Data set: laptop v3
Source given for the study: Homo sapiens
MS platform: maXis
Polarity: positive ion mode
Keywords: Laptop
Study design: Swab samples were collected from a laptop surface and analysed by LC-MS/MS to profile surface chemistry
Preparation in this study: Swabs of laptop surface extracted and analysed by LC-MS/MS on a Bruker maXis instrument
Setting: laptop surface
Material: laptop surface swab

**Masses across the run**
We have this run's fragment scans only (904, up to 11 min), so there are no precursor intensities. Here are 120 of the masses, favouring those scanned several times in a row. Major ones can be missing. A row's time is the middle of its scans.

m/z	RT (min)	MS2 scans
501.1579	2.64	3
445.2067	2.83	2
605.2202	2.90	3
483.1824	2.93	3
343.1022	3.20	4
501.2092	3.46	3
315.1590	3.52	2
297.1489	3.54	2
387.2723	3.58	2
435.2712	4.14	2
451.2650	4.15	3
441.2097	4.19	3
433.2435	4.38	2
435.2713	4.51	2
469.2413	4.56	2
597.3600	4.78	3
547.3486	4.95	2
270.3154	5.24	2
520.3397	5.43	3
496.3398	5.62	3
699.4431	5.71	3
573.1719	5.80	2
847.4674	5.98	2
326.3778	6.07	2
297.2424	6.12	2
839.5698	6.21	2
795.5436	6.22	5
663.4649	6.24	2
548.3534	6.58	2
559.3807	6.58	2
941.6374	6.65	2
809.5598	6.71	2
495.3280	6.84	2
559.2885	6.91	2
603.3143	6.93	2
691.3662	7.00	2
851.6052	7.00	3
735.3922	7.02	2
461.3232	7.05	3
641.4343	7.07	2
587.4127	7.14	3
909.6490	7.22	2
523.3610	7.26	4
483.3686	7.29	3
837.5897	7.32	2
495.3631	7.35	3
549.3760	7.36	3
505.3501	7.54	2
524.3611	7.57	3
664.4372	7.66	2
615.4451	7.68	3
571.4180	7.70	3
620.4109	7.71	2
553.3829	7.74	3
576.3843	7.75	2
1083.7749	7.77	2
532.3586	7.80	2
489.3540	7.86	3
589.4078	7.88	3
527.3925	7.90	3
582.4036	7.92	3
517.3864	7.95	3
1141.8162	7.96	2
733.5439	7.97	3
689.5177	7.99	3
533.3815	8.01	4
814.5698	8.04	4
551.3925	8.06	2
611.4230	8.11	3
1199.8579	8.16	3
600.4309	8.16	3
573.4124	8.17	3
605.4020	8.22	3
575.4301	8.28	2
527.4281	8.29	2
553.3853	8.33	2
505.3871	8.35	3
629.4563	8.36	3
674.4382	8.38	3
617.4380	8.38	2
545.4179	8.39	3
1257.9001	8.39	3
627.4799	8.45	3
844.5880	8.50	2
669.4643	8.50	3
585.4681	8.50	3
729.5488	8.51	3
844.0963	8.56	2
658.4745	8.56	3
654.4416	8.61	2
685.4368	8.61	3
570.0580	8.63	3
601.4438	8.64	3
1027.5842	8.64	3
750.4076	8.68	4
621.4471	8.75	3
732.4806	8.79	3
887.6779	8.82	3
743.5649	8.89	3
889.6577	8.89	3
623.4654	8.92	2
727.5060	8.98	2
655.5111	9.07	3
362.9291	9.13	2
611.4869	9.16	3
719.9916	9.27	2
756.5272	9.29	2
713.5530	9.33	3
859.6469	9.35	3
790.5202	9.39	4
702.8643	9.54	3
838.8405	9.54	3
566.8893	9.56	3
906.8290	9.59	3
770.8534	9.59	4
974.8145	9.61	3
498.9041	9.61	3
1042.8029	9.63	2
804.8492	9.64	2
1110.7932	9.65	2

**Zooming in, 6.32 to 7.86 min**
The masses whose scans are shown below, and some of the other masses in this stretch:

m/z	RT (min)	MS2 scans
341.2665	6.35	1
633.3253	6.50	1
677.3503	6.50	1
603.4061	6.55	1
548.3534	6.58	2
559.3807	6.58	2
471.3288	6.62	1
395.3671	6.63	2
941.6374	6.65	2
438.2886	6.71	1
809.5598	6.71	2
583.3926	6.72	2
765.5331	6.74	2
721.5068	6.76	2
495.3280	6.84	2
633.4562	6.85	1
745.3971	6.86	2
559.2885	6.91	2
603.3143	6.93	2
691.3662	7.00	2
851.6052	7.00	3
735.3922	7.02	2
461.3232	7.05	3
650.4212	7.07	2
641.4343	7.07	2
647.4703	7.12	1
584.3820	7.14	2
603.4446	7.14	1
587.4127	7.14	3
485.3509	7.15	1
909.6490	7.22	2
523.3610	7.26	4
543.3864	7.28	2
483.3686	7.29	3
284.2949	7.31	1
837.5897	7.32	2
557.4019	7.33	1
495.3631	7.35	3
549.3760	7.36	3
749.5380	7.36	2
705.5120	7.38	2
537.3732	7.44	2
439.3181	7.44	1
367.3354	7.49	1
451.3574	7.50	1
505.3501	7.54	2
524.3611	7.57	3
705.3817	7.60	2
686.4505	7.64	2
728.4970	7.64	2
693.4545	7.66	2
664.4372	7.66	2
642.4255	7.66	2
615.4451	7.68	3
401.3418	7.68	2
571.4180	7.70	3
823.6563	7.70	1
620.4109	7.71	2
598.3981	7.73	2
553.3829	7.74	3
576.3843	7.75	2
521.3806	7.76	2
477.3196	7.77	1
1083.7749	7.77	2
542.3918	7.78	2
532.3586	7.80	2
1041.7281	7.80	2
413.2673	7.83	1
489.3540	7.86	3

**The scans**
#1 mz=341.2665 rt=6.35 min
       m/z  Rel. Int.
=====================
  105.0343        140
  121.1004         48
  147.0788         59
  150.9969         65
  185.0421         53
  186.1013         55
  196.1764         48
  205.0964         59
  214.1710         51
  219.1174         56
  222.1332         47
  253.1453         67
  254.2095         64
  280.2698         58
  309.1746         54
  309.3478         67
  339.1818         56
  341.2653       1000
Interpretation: Low-mass fragments fit 121.1004 C9H13+.

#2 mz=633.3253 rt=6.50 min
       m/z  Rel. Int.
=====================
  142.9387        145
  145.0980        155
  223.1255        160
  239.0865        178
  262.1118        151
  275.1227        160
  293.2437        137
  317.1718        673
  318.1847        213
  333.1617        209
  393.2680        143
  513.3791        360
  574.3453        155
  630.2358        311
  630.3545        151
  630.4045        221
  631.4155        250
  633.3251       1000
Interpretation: Not annotated.

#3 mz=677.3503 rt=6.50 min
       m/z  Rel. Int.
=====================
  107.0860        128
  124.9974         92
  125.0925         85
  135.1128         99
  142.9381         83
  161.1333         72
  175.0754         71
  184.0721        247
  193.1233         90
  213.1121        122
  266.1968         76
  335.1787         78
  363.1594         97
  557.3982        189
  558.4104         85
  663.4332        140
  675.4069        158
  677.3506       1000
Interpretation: Low-mass fragments fit 161.1333 C12H17+, 107.0860 C8H11+.

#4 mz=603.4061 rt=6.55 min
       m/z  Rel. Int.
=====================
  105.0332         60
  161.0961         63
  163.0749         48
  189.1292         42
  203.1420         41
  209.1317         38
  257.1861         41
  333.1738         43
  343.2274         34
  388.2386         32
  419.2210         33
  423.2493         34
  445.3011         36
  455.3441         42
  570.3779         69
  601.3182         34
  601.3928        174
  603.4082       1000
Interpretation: No confident match or formula.

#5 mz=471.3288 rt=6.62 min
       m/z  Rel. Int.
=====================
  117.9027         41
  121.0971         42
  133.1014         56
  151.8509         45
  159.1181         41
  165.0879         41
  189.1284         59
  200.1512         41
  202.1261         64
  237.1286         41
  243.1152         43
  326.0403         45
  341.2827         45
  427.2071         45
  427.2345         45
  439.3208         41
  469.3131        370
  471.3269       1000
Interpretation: Low-mass fragments fit 133.1014 C10H13+.

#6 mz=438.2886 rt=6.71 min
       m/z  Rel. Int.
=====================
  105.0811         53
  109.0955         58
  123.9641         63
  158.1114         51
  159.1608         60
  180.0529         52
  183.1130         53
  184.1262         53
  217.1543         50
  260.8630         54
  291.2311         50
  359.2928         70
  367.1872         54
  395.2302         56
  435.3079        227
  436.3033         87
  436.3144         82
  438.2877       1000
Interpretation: Low-mass fragments fit 159.1608 C7H19N4+.

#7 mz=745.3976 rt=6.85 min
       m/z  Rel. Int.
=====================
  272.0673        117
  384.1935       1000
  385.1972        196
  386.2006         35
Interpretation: Composition C48H54N2NaO4+; not identified further. (p = 0.92). Class: Benzene and substituted derivatives.
Fragment ions:
272.0673 C16H11NNaO2+

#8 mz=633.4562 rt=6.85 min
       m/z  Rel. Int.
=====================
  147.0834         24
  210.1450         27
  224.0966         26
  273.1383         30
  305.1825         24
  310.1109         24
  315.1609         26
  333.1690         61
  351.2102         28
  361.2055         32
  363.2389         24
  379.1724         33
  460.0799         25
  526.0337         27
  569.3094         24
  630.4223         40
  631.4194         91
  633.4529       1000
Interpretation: No confident match or formula.

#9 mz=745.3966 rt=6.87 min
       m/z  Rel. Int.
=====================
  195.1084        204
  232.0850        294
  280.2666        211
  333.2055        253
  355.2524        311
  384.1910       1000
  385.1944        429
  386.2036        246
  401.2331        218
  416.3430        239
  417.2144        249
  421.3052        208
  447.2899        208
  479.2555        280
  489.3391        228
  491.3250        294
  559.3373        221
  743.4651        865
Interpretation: Composition C48H54N2NaO4+; not identified further. A better scan would help confirm this. (p = 0.90).
Fragment ions:
355.2524 C23H33NO2+•
384.1910 C24H27NNaO2+
386.2036 C30H26+•
447.2899 C30H39O3+
559.3373 C43H43+

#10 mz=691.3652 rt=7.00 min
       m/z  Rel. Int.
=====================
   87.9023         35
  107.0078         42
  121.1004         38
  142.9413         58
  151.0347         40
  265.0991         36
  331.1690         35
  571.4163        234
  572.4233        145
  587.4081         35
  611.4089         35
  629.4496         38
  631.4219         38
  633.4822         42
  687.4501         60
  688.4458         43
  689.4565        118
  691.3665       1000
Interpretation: Neutral losses: SO3 to 611.4089. Low-mass fragments fit 121.1004 C9H13+.

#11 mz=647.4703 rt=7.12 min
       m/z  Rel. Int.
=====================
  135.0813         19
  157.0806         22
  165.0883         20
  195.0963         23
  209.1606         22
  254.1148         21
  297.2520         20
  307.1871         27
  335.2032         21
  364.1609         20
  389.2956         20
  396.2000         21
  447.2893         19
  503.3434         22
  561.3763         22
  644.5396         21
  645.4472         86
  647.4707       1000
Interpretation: Low-mass fragments fit 135.0813 C9H11O+.

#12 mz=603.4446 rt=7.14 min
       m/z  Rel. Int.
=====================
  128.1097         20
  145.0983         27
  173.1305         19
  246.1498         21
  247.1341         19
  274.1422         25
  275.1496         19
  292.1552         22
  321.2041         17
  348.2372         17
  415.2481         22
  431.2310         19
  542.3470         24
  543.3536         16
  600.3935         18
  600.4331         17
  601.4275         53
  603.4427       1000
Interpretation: Not annotated.

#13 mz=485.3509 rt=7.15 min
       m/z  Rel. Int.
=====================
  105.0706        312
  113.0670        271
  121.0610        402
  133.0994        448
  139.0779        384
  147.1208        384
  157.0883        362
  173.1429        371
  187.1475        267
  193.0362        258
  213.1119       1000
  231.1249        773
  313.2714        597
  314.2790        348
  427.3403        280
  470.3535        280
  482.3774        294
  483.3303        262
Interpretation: Low-mass fragments fit 105.0706 C8H9+.

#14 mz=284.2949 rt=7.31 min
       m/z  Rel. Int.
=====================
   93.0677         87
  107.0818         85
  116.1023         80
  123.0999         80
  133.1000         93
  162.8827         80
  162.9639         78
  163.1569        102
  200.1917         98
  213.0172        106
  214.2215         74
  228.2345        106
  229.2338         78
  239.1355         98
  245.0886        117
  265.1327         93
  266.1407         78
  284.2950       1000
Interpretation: Tentative composition C18H38NO+.

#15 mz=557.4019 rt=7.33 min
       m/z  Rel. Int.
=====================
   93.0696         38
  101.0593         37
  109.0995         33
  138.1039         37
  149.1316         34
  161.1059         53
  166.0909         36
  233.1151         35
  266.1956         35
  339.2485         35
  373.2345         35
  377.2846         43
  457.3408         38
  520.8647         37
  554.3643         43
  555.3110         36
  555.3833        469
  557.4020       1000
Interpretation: Low-mass fragments fit 149.1316 C11H17+, 93.0696 C7H9+.

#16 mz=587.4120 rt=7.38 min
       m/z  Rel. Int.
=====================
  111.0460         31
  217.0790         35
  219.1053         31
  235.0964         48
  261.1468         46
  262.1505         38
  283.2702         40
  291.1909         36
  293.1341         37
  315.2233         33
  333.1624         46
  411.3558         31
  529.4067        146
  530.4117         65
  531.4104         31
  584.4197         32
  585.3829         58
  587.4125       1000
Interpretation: Not annotated.

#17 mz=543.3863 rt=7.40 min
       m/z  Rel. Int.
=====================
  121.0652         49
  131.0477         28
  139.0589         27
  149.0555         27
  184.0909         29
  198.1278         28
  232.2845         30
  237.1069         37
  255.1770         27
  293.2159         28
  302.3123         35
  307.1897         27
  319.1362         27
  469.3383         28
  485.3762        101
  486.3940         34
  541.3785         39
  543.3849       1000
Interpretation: Low-mass fragments fit 121.0652 C8H9O+.

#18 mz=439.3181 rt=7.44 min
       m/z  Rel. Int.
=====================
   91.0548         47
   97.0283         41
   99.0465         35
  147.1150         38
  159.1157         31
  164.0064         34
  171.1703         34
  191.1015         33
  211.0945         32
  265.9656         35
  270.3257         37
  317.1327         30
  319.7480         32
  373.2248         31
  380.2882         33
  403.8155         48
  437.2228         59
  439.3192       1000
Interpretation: Tentative composition C27H44NaO3+.

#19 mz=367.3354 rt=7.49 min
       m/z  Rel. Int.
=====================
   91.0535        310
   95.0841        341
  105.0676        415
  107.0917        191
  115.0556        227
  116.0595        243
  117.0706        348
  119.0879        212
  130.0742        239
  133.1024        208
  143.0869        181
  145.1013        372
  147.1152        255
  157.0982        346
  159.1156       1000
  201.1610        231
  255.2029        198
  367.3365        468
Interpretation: Composition C27H43+; not identified further. A better scan would help confirm this. Some main peaks are unassigned, so the spectrum may be mixed.

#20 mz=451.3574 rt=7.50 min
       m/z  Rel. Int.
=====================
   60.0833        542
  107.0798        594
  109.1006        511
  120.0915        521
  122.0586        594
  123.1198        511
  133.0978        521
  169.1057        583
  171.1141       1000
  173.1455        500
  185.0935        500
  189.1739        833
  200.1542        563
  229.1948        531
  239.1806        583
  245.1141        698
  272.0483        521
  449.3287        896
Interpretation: Tentative composition C31H47O2+. A better scan would help confirm this. Some main peaks are unassigned, so the spectrum may be mixed.

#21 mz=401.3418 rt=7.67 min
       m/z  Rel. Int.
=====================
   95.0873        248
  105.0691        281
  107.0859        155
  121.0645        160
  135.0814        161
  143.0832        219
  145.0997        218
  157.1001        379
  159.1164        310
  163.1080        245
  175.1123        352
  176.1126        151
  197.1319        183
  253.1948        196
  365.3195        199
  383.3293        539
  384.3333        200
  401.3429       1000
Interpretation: C27H45O2+; most likely C27H44O2 as [M+H]+. No structure assigned. (p = 0.85). Class: Steroids and steroid derivatives.
Fragment ions:
105.0691 C8H9+
107.0859 C8H11+
121.0645 C8H9O+
135.0814 C9H11O+
157.1001 C12H13+
159.1164 C12H15+
175.1123 C12H15O+
197.1319 C15H17+
365.3195 C27H41+ loss of 2 H2O
383.3293 C27H43O+ loss of H2O
401.3429 C27H45O2+ precursor

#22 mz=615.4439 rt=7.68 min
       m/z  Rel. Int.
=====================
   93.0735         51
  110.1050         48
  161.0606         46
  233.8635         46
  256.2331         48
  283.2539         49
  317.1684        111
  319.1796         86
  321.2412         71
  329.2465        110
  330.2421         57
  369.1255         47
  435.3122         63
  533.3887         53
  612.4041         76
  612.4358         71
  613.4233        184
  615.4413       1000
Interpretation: No annotation.

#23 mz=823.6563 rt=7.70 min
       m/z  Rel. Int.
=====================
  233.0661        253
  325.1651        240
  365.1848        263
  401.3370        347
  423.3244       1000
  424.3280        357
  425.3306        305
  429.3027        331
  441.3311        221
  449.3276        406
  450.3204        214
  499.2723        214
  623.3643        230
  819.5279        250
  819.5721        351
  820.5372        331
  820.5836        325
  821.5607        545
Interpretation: Appears at about the same time as scan 21, and together they fit one molecule, C27H44O2, as [M+H]+ there and [2M+Na]+ here. The ion is then C54H88NaO4+.

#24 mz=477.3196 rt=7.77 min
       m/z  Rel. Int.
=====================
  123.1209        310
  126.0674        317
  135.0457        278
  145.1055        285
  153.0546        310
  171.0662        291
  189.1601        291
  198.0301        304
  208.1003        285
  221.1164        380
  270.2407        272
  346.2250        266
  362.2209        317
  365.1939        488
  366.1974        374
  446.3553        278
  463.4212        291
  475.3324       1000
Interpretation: Tentative composition C28H45O6+. A better scan would help confirm this.

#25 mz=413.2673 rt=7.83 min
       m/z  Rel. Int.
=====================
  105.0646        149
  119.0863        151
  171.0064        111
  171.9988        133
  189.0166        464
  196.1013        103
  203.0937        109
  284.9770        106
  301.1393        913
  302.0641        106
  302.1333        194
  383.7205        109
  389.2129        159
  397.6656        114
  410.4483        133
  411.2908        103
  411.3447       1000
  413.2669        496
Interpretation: Tentative composition C24H38NaO4+.

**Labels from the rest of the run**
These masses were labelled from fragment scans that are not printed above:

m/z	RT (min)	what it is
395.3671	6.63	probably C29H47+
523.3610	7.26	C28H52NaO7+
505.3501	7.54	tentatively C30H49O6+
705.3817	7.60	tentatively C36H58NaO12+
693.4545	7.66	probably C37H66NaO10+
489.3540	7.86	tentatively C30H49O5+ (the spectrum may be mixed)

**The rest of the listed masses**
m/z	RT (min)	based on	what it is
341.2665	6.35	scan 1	unknown
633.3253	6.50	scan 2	unknown
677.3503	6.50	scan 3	unknown
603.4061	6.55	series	probably an ethoxylated polymer, in a series 44.026 Da apart in neutral mass
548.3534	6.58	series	probably an ethoxylated polymer, in a series 44.026 Da apart in neutral mass
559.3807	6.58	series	probably an ethoxylated polymer, in a series 44.026 Da apart in neutral mass
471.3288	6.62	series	probably an ethoxylated polymer, in a series 44.026 Da apart in neutral mass
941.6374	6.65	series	probably an ethoxylated polymer, in a series 44.026 Da apart in neutral mass
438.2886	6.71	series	probably an ethoxylated polymer, in a series 44.026 Da apart in neutral mass
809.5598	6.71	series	probably an ethoxylated polymer, in a series 44.026 Da apart in neutral mass
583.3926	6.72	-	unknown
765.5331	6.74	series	probably an ethoxylated polymer, in a series 44.026 Da apart in neutral mass
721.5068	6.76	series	probably an ethoxylated polymer, in a series 44.026 Da apart in neutral mass
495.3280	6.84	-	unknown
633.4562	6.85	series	probably an ethoxylated polymer, in a series 44.026 Da apart in neutral mass
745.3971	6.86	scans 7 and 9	C48H54N2NaO4+
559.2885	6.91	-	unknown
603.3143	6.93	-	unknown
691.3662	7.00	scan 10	unknown
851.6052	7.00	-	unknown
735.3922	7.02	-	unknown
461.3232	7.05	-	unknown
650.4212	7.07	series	probably an ethoxylated polymer, in a series 44.026 Da apart in neutral mass
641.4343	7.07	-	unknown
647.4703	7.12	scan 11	unknown
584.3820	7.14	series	probably an ethoxylated polymer, in a series 44.026 Da apart in neutral mass
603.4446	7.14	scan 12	unknown
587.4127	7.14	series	probably an ethoxylated polymer, in a series 44.026 Da apart in neutral mass
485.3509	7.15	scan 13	unknown
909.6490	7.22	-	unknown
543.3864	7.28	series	probably an ethoxylated polymer, in a series 44.026 Da apart in neutral mass
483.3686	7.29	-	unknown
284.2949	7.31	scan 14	tentatively C18H38NO+
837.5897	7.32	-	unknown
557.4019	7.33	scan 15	unknown
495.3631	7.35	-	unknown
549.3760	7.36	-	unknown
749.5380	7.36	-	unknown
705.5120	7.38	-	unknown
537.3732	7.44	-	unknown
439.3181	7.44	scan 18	tentatively C27H44NaO3+
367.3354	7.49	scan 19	probably C27H43+ (the spectrum may be mixed)
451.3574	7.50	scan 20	tentatively C31H47O2+ (the spectrum may be mixed)
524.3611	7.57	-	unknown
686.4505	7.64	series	probably an ethoxylated polymer, in a series 44.026 Da apart in neutral mass
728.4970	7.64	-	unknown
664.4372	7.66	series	probably an ethoxylated polymer, in a series 44.026 Da apart in neutral mass
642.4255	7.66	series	probably an ethoxylated polymer, in a series 44.026 Da apart in neutral mass
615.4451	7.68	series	probably an ethoxylated polymer, in a series 44.026 Da apart in neutral mass
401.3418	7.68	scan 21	probably C27H44O2 [M+H]+
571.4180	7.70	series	probably an ethoxylated polymer, in a series 44.026 Da apart in neutral mass
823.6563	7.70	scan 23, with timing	probably [2M+Na]+ of the molecule that gives 401.3418 (C27H44O2)
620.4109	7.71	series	probably an ethoxylated polymer, in a series 44.026 Da apart in neutral mass
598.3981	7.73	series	probably an ethoxylated polymer, in a series 44.026 Da apart in neutral mass
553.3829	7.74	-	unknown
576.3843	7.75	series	probably an ethoxylated polymer, in a series 44.026 Da apart in neutral mass
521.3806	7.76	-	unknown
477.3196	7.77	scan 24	tentatively C28H45O6+
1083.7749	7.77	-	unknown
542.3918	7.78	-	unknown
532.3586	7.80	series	probably an ethoxylated polymer, in a series 44.026 Da apart in neutral mass
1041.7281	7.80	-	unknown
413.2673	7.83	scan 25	tentatively C24H38NaO4+

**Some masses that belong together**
- At 7.68 min, 2 masses probably come from one molecule, C27H44O2: 401.3418 [M+H]+ and 823.6563 [2M+Na]+.